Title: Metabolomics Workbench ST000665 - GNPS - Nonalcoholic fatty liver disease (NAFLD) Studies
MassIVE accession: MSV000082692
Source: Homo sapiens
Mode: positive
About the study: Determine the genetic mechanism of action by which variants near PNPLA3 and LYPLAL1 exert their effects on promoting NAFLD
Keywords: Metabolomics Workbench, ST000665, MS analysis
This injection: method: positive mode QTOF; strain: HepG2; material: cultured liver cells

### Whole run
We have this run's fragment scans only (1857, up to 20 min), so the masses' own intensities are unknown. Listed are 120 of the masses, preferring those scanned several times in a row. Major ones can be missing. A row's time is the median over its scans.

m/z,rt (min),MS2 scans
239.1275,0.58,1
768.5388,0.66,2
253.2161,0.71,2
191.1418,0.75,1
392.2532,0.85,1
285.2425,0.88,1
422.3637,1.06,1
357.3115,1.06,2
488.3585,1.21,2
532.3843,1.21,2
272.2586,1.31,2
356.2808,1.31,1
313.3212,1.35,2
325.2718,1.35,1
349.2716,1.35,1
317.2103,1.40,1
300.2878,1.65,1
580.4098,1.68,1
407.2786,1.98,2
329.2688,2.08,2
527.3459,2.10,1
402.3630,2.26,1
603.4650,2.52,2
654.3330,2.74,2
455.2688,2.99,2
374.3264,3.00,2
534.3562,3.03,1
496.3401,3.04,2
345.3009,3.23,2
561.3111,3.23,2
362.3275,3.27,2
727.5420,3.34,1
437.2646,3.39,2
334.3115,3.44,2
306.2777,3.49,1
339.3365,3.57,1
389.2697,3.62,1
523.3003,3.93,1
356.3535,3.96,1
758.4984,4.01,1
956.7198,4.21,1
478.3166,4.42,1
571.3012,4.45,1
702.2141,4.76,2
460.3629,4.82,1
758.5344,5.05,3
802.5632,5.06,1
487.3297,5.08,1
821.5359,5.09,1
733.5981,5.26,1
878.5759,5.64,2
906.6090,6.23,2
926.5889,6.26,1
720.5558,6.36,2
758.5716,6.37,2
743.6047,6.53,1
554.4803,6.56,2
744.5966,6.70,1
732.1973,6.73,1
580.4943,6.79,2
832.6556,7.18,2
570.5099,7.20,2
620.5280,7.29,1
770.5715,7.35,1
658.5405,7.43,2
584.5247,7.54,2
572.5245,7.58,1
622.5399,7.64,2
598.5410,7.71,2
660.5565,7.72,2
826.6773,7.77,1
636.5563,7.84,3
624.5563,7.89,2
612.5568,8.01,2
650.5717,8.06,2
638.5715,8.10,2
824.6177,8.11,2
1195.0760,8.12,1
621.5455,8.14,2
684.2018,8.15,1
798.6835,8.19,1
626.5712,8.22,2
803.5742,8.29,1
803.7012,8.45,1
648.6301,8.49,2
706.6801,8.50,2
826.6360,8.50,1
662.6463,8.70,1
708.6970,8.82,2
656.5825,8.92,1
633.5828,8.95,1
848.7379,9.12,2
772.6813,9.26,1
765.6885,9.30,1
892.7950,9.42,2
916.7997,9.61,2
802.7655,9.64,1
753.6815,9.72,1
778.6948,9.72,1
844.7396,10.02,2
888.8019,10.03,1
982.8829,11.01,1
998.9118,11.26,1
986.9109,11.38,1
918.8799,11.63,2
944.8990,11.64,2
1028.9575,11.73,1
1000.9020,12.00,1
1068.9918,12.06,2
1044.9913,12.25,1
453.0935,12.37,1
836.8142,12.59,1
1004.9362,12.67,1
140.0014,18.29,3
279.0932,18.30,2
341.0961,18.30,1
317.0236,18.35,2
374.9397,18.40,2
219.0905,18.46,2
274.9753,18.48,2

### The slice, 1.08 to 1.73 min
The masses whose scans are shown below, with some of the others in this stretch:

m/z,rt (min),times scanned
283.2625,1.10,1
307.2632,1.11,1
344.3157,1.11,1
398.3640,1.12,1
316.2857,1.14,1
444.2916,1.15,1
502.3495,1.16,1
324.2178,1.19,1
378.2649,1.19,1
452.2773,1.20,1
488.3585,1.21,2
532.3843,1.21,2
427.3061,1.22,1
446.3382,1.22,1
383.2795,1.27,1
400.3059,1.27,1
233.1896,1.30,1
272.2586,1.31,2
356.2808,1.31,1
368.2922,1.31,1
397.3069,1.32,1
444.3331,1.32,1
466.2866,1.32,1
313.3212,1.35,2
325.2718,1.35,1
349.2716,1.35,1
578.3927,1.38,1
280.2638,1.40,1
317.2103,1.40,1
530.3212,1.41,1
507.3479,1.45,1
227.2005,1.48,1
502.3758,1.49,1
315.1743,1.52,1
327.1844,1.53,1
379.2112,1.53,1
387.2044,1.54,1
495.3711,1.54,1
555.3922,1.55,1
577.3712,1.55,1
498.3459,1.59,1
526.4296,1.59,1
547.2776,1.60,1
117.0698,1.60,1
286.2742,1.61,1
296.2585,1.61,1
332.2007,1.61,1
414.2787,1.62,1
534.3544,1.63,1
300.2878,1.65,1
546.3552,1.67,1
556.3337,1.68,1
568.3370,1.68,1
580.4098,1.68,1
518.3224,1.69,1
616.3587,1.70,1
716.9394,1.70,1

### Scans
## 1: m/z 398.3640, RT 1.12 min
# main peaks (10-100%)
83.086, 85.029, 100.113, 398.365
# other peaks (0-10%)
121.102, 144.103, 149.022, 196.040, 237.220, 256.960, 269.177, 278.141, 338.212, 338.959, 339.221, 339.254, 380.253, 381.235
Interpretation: Ion C24H48NO3+, likely [M+H]+ of C24H47NO3; structure open.
Fragment ions: m/z 398.365 C24H48NO3+ precursor; m/z 144.103 C7H14NO2+; m/z 100.113 C6H14N+; m/z 85.029 C4H5O2+; m/z 83.086 C6H11+

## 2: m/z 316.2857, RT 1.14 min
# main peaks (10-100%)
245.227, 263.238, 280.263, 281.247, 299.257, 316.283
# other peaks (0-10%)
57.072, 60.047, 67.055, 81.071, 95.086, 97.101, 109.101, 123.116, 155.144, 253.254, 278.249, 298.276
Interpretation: Ion formula C18H38NO3+; adduct and structure open. Likely class: Fatty Acyls.
Fragment ions: m/z 316.283 C18H38NO3+ precursor; m/z 299.257 C18H35O3+; m/z 298.276 C18H36NO2+; m/z 281.247 C18H33O2+; m/z 280.263 C18H34NO+; m/z 263.238 C18H31O+; m/z 253.254 C17H33O+; m/z 245.227 C18H29+; m/z 155.144 C10H19O+; m/z 123.116 C9H15+; m/z 109.101 C8H13+; m/z 97.101 C7H13+; m/z 95.086 C7H11+; m/z 81.071 C6H9+; m/z 67.055 C5H7+

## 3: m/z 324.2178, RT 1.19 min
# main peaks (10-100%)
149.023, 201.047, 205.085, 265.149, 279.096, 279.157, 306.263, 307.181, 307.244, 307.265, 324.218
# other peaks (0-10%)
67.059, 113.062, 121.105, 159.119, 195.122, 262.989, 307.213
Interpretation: Ion formula probably C18H30NO4+.

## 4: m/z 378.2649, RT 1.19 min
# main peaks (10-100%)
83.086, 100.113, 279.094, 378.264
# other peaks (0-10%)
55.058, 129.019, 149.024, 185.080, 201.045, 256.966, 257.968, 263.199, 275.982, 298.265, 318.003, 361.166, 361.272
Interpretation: Ion C22H36NO4+, likely [M+H]+ of C22H35NO4; structure open. Likely class: Benzene and substituted derivatives.
Fragment ions: m/z 378.264 C22H36NO4+ precursor; m/z 100.113 C6H14N+; m/z 83.086 C6H11+

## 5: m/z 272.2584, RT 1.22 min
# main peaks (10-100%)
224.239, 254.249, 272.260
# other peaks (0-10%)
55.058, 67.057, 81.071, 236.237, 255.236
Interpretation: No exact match. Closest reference: 1-(hydroxyamino)pentadecan-2-ol, CCCCCCCCCCCCCC(O)CNO ([M+H]+ 260.2584), shifted by +12.0000 (+C). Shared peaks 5, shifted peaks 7. That gives C16H33NO2 ([M+H]+). The scaffold is a hypothesis.
Fragment ions: m/z 272.260 C16H34NO2+ precursor; m/z 254.249 C16H32NO+; m/z 236.237 C16H30N+; m/z 224.239 C15H30N+; m/z 81.071 C6H9+

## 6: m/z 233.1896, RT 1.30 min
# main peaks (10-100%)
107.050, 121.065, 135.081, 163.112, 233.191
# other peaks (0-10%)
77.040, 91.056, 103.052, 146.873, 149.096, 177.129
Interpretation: Ion formula C16H25O+; adduct and structure open.
Fragment ions: m/z 233.191 C16H25O+ precursor; m/z 177.129 C12H17O+; m/z 163.112 C11H15O+; m/z 149.096 C10H13O+; m/z 135.081 C9H11O+; m/z 121.065 C8H9O+; m/z 107.050 C7H7O+; m/z 77.040 C6H5+

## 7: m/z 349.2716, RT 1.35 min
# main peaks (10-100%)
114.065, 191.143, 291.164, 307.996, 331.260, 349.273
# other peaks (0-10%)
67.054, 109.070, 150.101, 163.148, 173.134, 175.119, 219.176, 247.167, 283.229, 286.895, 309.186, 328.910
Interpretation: Precursor loses H2O to 331.260. Small ions: 114.065 C4H8N3O+, 67.054 C5H7+. No confident formula. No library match.

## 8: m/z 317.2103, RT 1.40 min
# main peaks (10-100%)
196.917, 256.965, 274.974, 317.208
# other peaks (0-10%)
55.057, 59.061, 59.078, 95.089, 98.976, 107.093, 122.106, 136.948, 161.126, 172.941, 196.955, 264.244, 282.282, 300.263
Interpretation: Ion formula probably C18H30NaO3+. This ion alone may not settle the call.

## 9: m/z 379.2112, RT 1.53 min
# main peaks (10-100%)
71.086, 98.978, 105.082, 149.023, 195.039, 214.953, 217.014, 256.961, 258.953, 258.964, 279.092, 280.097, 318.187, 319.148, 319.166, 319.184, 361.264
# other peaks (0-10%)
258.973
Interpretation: Ion formula probably C21H31O6+. This ion alone may not settle the call.

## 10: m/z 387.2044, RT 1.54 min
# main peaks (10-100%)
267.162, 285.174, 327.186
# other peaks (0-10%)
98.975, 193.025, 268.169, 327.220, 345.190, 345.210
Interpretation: Candidate ion formulas, none certain: C20H27N4O4+ 0.11. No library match.

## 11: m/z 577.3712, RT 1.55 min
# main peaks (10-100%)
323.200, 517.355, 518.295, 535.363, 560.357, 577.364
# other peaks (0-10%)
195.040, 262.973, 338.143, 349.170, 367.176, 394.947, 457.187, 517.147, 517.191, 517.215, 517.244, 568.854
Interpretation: Ion formula probably C31H54NaO8+.
Fragment ions: m/z 535.363 C29H52NaO7+

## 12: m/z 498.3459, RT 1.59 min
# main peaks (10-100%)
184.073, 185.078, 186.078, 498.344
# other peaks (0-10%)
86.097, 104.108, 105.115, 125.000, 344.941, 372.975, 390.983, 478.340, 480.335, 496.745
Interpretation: Ion formula probably C24H51NO7P+. What was isolated is the M+2 isotope of that ion.

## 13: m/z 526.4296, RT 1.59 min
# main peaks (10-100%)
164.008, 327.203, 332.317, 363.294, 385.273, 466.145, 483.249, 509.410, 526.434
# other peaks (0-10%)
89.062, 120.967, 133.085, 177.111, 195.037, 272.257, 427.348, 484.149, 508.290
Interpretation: Ion formula probably C27H60NO8+. This spectrum alone may not be enough to confirm it.

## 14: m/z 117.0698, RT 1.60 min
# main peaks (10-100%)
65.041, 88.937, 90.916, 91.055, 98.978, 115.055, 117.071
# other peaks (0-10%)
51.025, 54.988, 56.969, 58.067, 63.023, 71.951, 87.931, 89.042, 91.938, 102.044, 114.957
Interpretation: Ion formula C9H9+; adduct and structure open.

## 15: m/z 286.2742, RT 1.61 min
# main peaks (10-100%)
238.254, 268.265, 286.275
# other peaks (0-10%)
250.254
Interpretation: Ion C17H36NO2+, likely [M+H]+ of C17H35NO2; structure open. Likely class: Organooxygen compounds.
Fragment ions: m/z 286.275 C17H36NO2+ precursor; m/z 268.265 C17H34NO+; m/z 250.254 C17H32N+; m/z 238.254 C16H32N+

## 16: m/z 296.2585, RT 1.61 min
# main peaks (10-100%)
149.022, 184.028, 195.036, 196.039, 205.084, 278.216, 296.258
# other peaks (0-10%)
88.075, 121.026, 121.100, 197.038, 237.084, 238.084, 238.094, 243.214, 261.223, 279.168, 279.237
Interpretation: Ion formula probably C18H34NO2+.

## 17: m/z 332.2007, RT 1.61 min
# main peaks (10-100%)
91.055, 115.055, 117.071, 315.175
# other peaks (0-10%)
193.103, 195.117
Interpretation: Ion formula probably C23H26NO+.
Fragment ions: m/z 315.175 C23H23O+; m/z 117.071 C9H9+; m/z 115.055 C9H7+; m/z 91.055 C7H7+

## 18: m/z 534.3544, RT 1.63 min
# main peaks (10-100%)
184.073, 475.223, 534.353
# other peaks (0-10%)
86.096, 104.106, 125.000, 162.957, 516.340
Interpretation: Level 3: LPC 19:2 | C27H52NO7P | [M+H]+.
Fragment ions: m/z 534.353 C27H53NO7P+ precursor; m/z 184.073 C5H15NO4P+; m/z 125.000 C2H6O4P+

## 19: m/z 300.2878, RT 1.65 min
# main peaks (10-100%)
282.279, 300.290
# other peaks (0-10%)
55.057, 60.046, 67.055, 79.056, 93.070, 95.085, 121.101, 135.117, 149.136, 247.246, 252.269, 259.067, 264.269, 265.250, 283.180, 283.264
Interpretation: Ion formula probably C18H38NO2+.
Fragment ions: m/z 300.290 C18H38NO2+ precursor; m/z 283.264 C18H35O2+; m/z 282.279 C18H36NO+; m/z 264.269 C18H34N+; m/z 252.269 C17H34N+; m/z 121.101 C9H13+; m/z 79.056 C6H7+; m/z 67.055 C5H7+

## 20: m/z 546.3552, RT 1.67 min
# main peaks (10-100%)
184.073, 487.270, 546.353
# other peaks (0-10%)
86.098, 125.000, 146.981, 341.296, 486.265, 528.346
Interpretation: Tentatively the lipid LPC 20:3 (C28H52NO7P, [M+H]+).
Fragment ions: m/z 546.353 C28H53NO7P+ precursor; m/z 528.346 C28H51NO6P+; m/z 184.073 C5H15NO4P+; m/z 125.000 C2H6O4P+

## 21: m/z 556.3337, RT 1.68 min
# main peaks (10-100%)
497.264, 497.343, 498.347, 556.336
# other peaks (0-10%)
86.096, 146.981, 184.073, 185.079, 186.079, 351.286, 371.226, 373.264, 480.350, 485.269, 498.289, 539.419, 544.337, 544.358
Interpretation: Elutes with scan 18, and together they fit one molecule, C27H52NO7P, as [M+H]+ there and [M+Na]+ here. The ion is then C27H52NNaO7P+.

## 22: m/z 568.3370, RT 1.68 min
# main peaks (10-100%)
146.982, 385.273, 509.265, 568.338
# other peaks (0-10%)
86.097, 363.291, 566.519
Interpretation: Appears at about the same time as scan 20, and the two masses fit one molecule, C28H52NO7P, as [M+H]+ there and [M+Na]+ here. Lipid LPC 20:3 (C28H52NO7P, [M+Na]+); chains and positions are not fixed.
Fragment ions: m/z 568.338 C28H52NNaO7P+ precursor; m/z 509.265 C25H43NaO7P+; m/z 146.982 C2H5NaO4P+

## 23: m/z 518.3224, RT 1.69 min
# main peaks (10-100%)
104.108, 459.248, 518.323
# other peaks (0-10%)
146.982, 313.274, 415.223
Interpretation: [M+Na]+ of LPC 16:0, C24H50NO7P; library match, given at the level the spectrum supports. Compound class: lysophosphatidylcholine.
Fragment ions: m/z 518.323 C24H50NNaO7P+ precursor; m/z 459.248 C21H41NaO7P+; m/z 313.274 C19H37O3+; m/z 146.982 C2H5NaO4P+; m/z 104.108 C5H14NO+

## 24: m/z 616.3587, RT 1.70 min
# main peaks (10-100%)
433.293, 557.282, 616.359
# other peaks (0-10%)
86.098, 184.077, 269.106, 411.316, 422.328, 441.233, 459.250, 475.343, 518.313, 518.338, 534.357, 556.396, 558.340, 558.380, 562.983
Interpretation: Ion formula C29H56NNaO9P+; adduct and structure open.

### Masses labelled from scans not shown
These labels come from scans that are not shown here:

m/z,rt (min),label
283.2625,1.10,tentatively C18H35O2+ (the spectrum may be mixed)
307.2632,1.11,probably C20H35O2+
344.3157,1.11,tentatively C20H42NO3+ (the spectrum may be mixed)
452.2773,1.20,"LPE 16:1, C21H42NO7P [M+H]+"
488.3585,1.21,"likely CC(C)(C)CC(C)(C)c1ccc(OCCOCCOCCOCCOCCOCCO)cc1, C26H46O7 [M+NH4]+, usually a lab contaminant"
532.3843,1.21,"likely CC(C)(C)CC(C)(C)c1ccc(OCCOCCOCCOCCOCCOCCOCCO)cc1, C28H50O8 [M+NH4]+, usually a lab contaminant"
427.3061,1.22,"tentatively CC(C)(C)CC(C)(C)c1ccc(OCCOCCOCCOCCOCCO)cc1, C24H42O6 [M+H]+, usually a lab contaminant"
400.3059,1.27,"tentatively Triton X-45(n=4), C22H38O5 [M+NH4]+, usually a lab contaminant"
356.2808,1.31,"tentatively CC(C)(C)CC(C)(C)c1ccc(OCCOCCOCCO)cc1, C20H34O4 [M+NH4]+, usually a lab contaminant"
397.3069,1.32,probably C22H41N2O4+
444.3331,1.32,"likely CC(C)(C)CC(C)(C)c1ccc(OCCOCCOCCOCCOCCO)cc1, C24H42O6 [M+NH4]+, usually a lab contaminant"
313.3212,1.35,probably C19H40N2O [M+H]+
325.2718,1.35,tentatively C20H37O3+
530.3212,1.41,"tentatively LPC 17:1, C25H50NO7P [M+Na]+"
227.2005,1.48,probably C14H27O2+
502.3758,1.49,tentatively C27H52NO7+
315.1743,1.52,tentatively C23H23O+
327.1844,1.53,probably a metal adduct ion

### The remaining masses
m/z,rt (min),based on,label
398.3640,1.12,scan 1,probably C24H47NO3 [M+H]+
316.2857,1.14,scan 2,C18H38NO3+
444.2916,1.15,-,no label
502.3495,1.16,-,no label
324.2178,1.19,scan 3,tentatively C18H30NO4+
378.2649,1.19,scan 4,probably C22H35NO4 [M+H]+
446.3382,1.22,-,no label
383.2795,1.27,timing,"probably [M+H]+ of the molecule that gives 400.3059 (tentatively Triton X-45(n=4)), usually a lab contaminant"
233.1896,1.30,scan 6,C16H25O+
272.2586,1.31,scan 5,probably C16H33NO2 [M+H]+
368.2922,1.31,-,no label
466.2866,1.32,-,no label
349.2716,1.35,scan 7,no label
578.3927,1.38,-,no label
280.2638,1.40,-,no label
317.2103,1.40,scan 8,tentatively C18H30NaO3+
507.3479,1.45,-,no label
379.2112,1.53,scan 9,tentatively C21H31O6+
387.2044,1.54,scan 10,no label
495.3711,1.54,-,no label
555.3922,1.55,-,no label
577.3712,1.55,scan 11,tentatively C31H54NaO8+
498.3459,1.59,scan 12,perhaps an isotope peak of C24H51NO7P+
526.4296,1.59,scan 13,tentatively C27H60NO8+
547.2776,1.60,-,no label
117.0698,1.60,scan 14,probably C9H9+
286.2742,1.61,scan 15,probably C17H35NO2 [M+H]+
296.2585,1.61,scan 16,tentatively C18H34NO2+
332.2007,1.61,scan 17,tentatively C23H26NO+
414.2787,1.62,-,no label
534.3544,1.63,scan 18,"LPC 19:2, C27H52NO7P [M+H]+"
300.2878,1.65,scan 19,tentatively C18H38NO2+
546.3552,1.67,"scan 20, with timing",probably [M+H]+ of the molecule that gives 568.3370 (LPC 20:3)
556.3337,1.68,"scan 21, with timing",probably [M+Na]+ of the molecule that gives 534.3544 (LPC 19:2)
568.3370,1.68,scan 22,"LPC 20:3, C28H52NO7P [M+Na]+"
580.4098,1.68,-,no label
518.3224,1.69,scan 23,"putatively LPC 16:0, C24H50NO7P [M+Na]+"
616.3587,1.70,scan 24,probably C29H56NNaO9P+
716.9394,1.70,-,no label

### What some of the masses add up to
- At 1.27 min, 2 masses probably come from one molecule, tentatively Triton X-45(n=4) (C22H38O5), usually a lab contaminant: 400.3059 [M+NH4]+ and 383.2795 [M+H]+.
- At 1.63 min, 2 masses probably come from one molecule, LPC 19:2 (C27H52NO7P): 534.3544 [M+H]+ and 556.3337 [M+Na]+.
- At 1.68 min, 2 masses probably come from one molecule, LPC 20:3 (C28H52NO7P): 568.3370 [M+Na]+ and 546.3552 [M+H]+.